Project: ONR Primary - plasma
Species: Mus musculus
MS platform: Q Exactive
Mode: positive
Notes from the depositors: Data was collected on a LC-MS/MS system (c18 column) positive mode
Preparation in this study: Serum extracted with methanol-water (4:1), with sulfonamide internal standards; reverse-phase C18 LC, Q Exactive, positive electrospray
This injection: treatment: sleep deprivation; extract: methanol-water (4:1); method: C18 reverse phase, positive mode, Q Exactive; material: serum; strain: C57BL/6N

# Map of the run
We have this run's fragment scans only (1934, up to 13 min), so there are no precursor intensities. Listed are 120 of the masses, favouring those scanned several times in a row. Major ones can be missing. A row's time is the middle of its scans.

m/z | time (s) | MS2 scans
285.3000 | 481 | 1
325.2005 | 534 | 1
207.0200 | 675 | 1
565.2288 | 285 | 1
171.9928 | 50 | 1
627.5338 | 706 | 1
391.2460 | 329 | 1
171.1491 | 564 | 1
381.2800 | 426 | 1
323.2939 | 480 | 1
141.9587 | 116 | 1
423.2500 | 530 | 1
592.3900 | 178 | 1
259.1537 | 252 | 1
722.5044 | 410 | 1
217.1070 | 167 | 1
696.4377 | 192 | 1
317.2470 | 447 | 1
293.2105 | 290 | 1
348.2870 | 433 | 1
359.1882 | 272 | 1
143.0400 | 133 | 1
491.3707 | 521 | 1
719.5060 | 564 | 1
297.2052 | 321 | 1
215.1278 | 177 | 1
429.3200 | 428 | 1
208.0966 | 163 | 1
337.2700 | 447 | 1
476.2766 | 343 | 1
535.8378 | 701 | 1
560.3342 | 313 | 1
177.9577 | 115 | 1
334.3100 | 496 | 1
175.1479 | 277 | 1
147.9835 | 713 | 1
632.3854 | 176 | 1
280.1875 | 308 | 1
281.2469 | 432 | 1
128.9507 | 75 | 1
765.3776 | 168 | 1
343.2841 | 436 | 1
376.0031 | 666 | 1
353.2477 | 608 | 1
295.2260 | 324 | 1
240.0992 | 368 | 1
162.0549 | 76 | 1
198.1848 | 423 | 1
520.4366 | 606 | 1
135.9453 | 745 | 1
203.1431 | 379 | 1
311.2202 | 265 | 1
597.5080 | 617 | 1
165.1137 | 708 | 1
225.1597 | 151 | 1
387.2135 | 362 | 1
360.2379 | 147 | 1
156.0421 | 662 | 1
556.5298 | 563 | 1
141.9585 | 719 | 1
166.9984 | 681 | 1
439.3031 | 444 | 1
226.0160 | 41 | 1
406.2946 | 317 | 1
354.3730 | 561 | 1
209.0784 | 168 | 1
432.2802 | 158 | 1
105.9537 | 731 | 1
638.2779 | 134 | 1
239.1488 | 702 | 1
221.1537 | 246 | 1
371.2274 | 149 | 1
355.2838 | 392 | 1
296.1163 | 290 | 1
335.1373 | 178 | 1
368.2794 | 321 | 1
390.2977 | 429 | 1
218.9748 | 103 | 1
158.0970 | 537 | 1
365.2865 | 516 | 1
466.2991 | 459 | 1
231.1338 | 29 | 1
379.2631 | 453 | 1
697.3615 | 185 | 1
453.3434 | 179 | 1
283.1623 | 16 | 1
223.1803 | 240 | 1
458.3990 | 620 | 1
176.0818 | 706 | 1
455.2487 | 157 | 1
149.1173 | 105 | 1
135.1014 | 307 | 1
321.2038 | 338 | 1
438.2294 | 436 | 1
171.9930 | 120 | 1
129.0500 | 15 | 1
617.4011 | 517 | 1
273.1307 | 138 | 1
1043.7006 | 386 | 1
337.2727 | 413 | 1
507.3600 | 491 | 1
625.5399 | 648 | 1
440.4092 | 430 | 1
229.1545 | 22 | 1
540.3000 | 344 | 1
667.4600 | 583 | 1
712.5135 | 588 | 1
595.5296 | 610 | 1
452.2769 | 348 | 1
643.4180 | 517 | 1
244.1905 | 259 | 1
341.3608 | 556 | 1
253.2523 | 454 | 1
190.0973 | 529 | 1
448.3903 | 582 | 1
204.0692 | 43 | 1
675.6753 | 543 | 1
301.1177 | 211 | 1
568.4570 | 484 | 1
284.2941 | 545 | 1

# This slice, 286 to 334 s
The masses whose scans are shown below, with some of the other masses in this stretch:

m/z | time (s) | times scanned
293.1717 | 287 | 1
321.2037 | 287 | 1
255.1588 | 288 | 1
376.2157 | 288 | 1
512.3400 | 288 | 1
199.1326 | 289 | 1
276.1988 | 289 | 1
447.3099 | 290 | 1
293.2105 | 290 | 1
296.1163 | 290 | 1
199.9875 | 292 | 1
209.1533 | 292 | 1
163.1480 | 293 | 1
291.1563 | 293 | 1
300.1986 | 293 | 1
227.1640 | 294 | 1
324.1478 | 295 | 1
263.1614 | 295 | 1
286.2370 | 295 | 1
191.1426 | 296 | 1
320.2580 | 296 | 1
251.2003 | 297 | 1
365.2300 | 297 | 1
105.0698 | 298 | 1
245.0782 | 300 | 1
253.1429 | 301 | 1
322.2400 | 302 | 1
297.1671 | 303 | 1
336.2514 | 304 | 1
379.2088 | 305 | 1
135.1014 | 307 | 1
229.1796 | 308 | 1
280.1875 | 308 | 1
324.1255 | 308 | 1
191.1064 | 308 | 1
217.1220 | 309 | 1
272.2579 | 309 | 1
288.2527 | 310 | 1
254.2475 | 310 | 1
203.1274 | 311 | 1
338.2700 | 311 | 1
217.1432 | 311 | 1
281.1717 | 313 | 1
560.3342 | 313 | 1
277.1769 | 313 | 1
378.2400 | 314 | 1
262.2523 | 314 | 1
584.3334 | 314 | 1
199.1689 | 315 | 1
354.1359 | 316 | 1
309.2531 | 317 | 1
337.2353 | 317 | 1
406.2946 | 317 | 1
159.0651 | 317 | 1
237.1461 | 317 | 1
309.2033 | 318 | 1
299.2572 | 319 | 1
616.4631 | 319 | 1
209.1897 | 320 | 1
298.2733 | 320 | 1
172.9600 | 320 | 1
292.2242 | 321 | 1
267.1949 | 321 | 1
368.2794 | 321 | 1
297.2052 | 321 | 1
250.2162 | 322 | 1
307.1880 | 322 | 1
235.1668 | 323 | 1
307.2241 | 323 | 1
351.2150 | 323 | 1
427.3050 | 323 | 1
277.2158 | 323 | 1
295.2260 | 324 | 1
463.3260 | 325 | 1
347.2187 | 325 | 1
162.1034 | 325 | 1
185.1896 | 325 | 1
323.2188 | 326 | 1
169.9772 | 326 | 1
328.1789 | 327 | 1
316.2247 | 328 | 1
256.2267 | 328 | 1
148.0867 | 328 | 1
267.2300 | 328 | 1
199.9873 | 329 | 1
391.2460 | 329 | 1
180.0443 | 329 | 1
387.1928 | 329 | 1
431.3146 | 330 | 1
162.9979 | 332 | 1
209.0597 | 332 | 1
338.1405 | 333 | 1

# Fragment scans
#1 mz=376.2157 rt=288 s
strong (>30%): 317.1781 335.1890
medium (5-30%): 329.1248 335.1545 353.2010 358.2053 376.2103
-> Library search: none. Ranked ion formulas (unconfirmed): C18H34NO5S+ 0.12. Precursor loses H2O to 358.2053.

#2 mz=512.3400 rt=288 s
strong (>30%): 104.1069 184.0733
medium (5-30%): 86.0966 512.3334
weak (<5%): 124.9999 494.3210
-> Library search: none. Ranked ion formulas (unconfirmed): C28H50NO5S+ 0.43. Small ions: 104.1069 C5H14NO+, 86.0966 C5H12N+.

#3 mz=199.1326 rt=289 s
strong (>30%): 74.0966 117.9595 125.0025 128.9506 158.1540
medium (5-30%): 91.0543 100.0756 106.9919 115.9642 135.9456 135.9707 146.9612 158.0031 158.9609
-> Tentative composition C11H19O3+. The call may need more than this one scan. Some main peaks are unassigned, so the spectrum may be mixed.

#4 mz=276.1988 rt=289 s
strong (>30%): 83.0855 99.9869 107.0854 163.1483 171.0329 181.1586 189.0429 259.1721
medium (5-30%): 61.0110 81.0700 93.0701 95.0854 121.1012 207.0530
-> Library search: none. Formula: undetermined. Precursor loses NH3 to 259.1721. Small ions: 83.0855 C6H11+.

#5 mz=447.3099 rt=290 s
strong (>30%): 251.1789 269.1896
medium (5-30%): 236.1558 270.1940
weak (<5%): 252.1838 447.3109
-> Likely formula C27H42O5 ([M+H]+, ion C27H43O5+). (p = 0.84). Class: Steroids and steroid derivatives.
Annotated peaks: m/z 269.1896 C19H25O+ | m/z 447.3109 C27H43O5+ (precursor)

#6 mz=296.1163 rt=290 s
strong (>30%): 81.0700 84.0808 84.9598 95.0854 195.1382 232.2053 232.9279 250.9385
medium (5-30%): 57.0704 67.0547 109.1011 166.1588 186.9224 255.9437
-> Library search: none. Formula: undetermined. Small ions: 109.1011 C8H13+, 95.0854 C7H11+, 84.0808 C5H10N+, 81.0700 C6H9+, 67.0547 C5H7+, 57.0704 C4H9+.

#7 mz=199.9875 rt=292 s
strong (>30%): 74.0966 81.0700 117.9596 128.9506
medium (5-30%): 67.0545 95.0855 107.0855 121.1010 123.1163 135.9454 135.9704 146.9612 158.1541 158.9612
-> Probably not a sample metabolite as such: iron adduct ion, FeC5H8N2O3+. A better scan would help confirm this. (p = 0.85)

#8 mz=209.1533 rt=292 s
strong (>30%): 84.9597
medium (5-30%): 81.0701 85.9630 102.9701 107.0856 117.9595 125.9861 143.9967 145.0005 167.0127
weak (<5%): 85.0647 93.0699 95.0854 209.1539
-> Composition C13H21O2+; not identified further. A better scan would help confirm this. Some main peaks are unassigned, so the spectrum may be mixed.

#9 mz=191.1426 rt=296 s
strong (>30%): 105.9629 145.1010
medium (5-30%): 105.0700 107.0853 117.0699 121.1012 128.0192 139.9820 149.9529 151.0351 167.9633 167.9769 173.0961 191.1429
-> Tentative composition C13H19O+. Some main peaks are unassigned, so the spectrum may be mixed.

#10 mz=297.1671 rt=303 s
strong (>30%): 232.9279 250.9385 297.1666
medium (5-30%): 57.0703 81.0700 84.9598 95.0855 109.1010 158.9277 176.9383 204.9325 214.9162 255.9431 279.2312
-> Composition C14H26NaO5+; not identified further. This ion alone may not settle the call. Some main peaks are unassigned, so the spectrum may be mixed.

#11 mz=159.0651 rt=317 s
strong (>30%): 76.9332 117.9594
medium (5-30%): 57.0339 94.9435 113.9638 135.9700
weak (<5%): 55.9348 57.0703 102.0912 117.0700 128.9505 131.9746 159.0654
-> Tentative composition C7H11O4+. A better scan would help confirm this. Some main peaks are unassigned, so the spectrum may be mixed.

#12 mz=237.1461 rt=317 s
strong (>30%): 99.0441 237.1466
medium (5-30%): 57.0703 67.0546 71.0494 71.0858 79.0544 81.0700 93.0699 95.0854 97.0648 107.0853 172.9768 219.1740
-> Tentative composition C12H22NaO3+. The call may need more than this one scan. (p = 0.77).
Annotated peaks: m/z 57.0703 C4H9+ | m/z 67.0546 C5H7+ | m/z 71.0494 C4H7O+ | m/z 71.0858 C5H11+ | m/z 79.0544 C6H7+ | m/z 81.0700 C6H9+ | m/z 93.0699 C7H9+ | m/z 95.0854 C7H11+ | m/z 97.0648 C6H9O+ | m/z 99.0441 C5H7O2+ | m/z 107.0853 C8H11+ | m/z 237.1466 C12H22NaO3+ (precursor)

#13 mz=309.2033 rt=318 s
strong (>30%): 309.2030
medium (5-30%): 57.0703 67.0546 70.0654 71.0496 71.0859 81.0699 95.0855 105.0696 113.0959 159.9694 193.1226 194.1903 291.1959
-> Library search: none. Formula: undetermined. Small ions: 113.0959 C7H13O+, 105.0696 C8H9+, 95.0855 C7H11+, 81.0699 C6H9+, 71.0859 C5H11+, 71.0496 C4H7O+, 70.0654 C4H8N+, 67.0546 C5H7+, 57.0703 C4H9+.

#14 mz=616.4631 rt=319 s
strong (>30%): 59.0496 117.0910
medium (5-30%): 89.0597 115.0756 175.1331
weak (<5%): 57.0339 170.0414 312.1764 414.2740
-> Likely PPG (10), CC(O)COC(C)COC(C)COC(C)COC(C)COC(C)COC(C)COC(C)COC(C)COC(C)CO (C30H62O11, [M+NH4]+). (p = 0.79). Class: Organooxygen compounds.
Possible structures for C30H62O11 [M+NH4]+ (probability): PPG (10), CC(O)COC(C)COC(C)COC(C)COC(C)COC(C)COC(C)COC(C)COC(C)COC(C)CO, p=79% | CC(O)COC(C)COC(C)COC(C)COC(C)COCC(C)OCC(C)OCC(C)OCC(C)OCC(C)O, p=6% | not listed, p=15%
Annotated peaks: m/z 57.0339 C3H5O+ | m/z 59.0496 C3H7O+ | m/z 89.0597 C4H9O2+ (*COC(C)CO) | m/z 115.0756 C6H11O2+ | m/z 117.0910 C6H13O2+ | m/z 175.1331 C9H19O3+

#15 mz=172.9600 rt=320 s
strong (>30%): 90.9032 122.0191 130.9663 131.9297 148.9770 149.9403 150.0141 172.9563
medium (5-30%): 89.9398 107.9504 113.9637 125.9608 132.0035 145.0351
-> Reads as inorganic or metal-containing ion. (p = 0.80)

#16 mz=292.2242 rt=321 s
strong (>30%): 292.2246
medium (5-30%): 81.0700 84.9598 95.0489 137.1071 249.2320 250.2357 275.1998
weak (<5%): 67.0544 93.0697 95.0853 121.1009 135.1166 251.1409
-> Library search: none. Formula: undetermined. Small ions: 95.0853 C7H11+, 81.0700 C6H9+, 67.0544 C5H7+.

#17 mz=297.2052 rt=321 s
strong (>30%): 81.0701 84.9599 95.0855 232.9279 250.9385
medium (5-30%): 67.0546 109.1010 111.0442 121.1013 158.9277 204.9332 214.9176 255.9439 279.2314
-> Composition C17H29O4+; not identified further. This ion alone may not settle the call. (p = 0.92).
Annotated peaks: m/z 67.0546 C5H7+ | m/z 81.0701 C6H9+ | m/z 95.0855 C7H11+ | m/z 109.1010 C8H13+ | m/z 111.0442 C6H7O2+ | m/z 121.1013 C9H13+

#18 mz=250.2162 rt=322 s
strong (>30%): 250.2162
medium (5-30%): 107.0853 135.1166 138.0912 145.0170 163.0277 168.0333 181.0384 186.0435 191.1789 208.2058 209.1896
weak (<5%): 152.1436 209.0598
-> Tentative composition C16H28NO+. This ion alone may not settle the call. (p = 0.88).
Annotated peaks: m/z 107.0853 C8H11+ | m/z 135.1166 C10H15+ | m/z 138.0912 C8H12NO+ | m/z 152.1436 C10H18N+ (loss of C6H10O) | m/z 191.1789 C14H23+ (loss of C2H5NO) | m/z 208.2058 C14H26N+ (loss of C2H2O) | m/z 209.1896 C14H25O+ (loss of C2H3N) | m/z 250.2162 C16H28NO+ (precursor)

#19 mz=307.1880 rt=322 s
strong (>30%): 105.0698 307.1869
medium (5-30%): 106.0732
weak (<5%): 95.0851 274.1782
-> Tentative composition C16H28NaO4+. A better scan would help confirm this. (p = 0.69).
Possible structures for C16H28O4 [M+Na]+ (probability): 4-dodec-1-enoxy-4-oxobutanoic acid, CCCCCCCCCCC=COC(=O)CCC(=O)O, p=10% | 1,4-dioxacyclooctadecane-5,18-dione, O=C1CCCCCCCCCCCCC(=O)OCCO1, p=3% | not listed, p=87%
Annotated peaks: m/z 95.0851 C7H11+ | m/z 105.0698 C8H9+ | m/z 307.1869 C16H28NaO4+ (precursor)

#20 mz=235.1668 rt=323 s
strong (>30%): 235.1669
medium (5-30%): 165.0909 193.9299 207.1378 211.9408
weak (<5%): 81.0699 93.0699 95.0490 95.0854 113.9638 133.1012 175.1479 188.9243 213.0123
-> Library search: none. Formula: undetermined. Small ions: 95.0854 C7H11+, 81.0699 C6H9+.

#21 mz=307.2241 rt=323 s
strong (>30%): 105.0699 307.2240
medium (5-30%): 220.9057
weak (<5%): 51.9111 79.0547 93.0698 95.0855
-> Tentative composition C17H32NaO3+. A better scan would help confirm this. (p = 0.68).
Annotated peaks: m/z 79.0547 C6H7+ | m/z 93.0698 C7H9+ | m/z 95.0855 C7H11+ | m/z 105.0699 C8H9+ | m/z 307.2240 C17H32NaO3+ (precursor)

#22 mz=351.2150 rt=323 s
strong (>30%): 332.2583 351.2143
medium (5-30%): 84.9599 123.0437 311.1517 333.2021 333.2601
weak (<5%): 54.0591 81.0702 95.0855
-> Tentative composition C18H32NaO5+. A better scan would help confirm this.

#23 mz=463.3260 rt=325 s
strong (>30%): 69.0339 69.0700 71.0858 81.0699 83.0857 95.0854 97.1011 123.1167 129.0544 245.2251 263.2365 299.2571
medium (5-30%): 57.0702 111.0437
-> Likely formula C24H46O8 ([M+H]+, ion C24H47O8+). (p = 0.75). Class: Fatty Acyls.
Possible structures for C24H46O8 [M+H]+ (probability): CCCCCCCCC1OC1CCCCCCCC(=O)OCC(O)C(O)C(O)C(O)CO, p=9% | CCCCCCCCC(O)C(O)CCCCCCCC(=O)OCC(O)C1OCC(O)C1O (in silico), p=7% | not listed, p=84%
Annotated peaks: m/z 57.0702 C4H9+ | m/z 69.0339 C4H5O+ | m/z 69.0700 C5H9+ | m/z 71.0858 C5H11+ | m/z 81.0699 C6H9+ | m/z 83.0857 C6H11+ | m/z 95.0854 C7H11+ | m/z 97.1011 C7H13+ | m/z 111.0437 C6H7O2+ | m/z 123.1167 C9H15+ | m/z 129.0544 C6H9O3+ | m/z 299.2571 C18H35O3+

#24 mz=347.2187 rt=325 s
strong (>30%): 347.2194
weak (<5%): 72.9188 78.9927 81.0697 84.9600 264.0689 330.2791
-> Tentative composition C19H32NaO4+. This ion alone may not settle the call.

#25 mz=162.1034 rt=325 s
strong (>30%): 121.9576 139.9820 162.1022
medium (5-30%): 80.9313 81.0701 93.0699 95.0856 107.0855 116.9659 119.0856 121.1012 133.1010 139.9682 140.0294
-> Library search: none. Formula: undetermined. Small ions: 133.1010 C10H13+, 121.1012 C9H13+, 119.0856 C9H11+, 107.0855 C8H11+, 95.0856 C7H11+, 93.0699 C7H9+, 81.0701 C6H9+.

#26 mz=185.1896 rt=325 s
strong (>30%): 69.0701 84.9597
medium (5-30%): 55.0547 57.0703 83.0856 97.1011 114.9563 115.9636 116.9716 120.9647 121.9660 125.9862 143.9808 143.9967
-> Tentative composition C12H25O+. Some main peaks are unassigned, so the spectrum may be mixed.

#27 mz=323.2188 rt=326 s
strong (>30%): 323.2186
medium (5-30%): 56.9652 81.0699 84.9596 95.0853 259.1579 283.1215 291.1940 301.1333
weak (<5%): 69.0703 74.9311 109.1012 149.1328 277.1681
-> Tentative composition C17H32NaO4+. The call may need more than this one scan.

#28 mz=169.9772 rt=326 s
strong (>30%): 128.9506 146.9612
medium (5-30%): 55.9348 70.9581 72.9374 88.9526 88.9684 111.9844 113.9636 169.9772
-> Reads as inorganic or metal-containing ion. (p = 0.80)

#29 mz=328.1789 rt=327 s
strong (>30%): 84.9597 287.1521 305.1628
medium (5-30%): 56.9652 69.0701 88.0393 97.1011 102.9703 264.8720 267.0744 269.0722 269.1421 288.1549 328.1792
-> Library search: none. Formula: undetermined. Small ions: 97.1011 C7H13+, 88.0393 C3H6NO2+, 69.0701 C5H9+.

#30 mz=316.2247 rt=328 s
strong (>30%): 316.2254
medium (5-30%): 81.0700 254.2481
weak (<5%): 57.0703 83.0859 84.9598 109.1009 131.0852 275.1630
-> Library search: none. Formula: undetermined. Small ions: 109.1009 C8H13+, 83.0859 C6H11+, 81.0700 C6H9+, 57.0703 C4H9+.

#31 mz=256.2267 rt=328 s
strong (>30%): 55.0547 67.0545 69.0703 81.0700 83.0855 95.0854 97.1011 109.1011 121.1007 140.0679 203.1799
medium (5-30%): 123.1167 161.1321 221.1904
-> Likely formula C15H26O2 ([M+NH4]+, ion C15H30NO2+). (p = 0.87).
Annotated peaks: m/z 55.0547 C4H7+ | m/z 67.0545 C5H7+ | m/z 69.0703 C5H9+ | m/z 81.0700 C6H9+ | m/z 83.0855 C6H11+ | m/z 95.0854 C7H11+ | m/z 97.1011 C7H13+ | m/z 109.1011 C8H13+ | m/z 121.1007 C9H13+ | m/z 123.1167 C9H15+ | m/z 161.1321 C12H17+ | m/z 203.1799 C15H23+ (loss of 2 H2O + NH3) | m/z 221.1904 C15H25O+ (loss of H2O + NH3)

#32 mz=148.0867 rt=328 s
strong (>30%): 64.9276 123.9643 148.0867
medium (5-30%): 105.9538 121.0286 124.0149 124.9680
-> Tentative composition C8H10N3+. The call may need more than this one scan. Some main peaks are unassigned, so the spectrum may be mixed.

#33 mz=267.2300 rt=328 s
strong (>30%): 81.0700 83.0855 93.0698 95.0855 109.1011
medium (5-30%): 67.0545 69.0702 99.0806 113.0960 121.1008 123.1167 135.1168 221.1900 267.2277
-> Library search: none. Formula: undetermined. Small ions: 135.1168 C10H15+, 123.1167 C9H15+, 121.1008 C9H13+, 113.0960 C7H13O+, 109.1011 C8H13+, 95.0855 C7H11+, 93.0698 C7H9+, 83.0855 C6H11+, 81.0700 C6H9+, 67.0545 C5H7+.

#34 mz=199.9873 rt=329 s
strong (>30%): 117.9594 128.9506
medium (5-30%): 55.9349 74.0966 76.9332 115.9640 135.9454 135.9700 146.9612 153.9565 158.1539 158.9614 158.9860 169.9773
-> Reads as inorganic or metal-containing ion. (p = 0.80)

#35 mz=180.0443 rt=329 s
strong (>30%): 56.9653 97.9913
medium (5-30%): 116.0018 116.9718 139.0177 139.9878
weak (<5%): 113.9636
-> Probably not a sample metabolite as such: calcium adduct ion, CaC6H10N3O+. (p = 0.94)

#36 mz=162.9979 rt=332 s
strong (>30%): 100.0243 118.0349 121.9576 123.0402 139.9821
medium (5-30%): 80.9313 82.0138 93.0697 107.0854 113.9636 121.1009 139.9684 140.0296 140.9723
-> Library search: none. Formula: undetermined.

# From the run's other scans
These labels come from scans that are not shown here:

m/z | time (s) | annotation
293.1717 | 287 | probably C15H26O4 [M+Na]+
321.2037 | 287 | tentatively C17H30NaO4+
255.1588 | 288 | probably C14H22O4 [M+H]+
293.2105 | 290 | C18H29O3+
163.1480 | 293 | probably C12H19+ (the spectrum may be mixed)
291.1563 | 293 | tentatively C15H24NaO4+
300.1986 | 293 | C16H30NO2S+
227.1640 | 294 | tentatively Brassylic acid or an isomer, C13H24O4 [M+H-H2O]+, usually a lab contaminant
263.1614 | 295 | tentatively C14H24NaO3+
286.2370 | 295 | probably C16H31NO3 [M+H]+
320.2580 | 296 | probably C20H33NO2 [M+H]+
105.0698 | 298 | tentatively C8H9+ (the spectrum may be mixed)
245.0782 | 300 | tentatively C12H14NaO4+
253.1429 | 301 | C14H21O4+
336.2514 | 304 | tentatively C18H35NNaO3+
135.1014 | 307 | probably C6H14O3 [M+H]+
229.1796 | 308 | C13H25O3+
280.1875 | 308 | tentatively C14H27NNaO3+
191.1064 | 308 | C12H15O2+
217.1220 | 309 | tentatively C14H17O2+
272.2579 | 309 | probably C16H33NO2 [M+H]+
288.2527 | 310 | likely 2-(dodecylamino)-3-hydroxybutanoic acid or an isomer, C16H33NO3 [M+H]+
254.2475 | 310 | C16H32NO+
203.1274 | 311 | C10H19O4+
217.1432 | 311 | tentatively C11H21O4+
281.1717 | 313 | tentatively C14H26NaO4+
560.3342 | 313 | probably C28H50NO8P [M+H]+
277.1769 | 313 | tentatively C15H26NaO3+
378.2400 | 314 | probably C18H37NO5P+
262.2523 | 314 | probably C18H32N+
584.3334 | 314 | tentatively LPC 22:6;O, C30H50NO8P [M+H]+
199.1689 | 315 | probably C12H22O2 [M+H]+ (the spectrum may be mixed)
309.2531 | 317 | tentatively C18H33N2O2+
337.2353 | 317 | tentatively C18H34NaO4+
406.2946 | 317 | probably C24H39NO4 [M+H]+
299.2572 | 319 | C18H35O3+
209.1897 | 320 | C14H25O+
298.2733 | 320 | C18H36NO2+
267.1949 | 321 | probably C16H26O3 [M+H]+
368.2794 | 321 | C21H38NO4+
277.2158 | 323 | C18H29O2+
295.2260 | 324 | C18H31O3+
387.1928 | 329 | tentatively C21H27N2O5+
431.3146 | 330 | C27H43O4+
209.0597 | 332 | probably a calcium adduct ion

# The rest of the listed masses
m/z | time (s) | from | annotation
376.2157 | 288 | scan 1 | unassigned
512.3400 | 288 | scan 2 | unassigned
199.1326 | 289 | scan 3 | tentatively C11H19O3+ (the spectrum may be mixed)
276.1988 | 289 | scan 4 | unassigned
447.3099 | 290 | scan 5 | probably C27H42O5 [M+H]+
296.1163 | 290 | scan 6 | unassigned
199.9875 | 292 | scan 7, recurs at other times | probably an iron adduct ion (perhaps background, or a peak's tail)
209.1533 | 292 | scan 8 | probably C13H21O2+ (the spectrum may be mixed)
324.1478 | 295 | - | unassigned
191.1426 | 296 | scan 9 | tentatively C13H19O+ (the spectrum may be mixed)
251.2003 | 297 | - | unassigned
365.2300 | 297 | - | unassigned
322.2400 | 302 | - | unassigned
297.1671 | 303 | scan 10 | probably C14H26NaO5+ (the spectrum may be mixed)
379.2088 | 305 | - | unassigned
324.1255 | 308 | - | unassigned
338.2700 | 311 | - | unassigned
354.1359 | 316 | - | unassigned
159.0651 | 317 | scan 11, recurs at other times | tentatively C7H11O4+ (the spectrum may be mixed) (perhaps background, or a peak's tail)
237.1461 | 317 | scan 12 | tentatively C12H22NaO3+
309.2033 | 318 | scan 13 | unassigned
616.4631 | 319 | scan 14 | likely PPG (10), C30H62O11 [M+NH4]+, usually a lab contaminant
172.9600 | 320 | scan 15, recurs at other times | probably an inorganic or metal-containing ion (perhaps background, or a peak's tail)
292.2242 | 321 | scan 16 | unassigned
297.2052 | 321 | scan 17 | probably C17H29O4+
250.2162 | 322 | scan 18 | tentatively C16H28NO+
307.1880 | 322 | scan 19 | tentatively C16H28NaO4+
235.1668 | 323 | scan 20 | unassigned
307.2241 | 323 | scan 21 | tentatively C17H32NaO3+
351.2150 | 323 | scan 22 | tentatively C18H32NaO5+
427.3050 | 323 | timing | probably [M+H-2H2O]+ of the molecule that gives 463.3260 (C24H46O8)
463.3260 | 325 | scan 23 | probably C24H46O8 [M+H]+
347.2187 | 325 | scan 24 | tentatively C19H32NaO4+
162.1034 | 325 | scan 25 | unassigned
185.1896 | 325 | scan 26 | tentatively C12H25O+ (the spectrum may be mixed)
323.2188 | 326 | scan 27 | tentatively C17H32NaO4+
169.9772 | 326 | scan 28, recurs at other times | probably an inorganic or metal-containing ion (perhaps background, or a peak's tail)
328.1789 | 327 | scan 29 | unassigned
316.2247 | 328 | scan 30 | unassigned
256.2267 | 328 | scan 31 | probably C15H26O2 [M+NH4]+
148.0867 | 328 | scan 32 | tentatively C8H10N3+ (the spectrum may be mixed)
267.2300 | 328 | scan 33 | unassigned
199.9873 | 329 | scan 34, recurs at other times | probably an inorganic or metal-containing ion (perhaps background, or a peak's tail)
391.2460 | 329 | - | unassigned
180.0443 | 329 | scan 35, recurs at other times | probably a calcium adduct ion (perhaps background, or a peak's tail)
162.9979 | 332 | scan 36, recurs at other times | unassigned (perhaps background, or a peak's tail)
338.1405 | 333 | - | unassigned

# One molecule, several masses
- At 325 s, 2 masses probably come from one molecule, C24H46O8: 463.3260 [M+H]+ and 427.3050 [M+H-2H2O]+.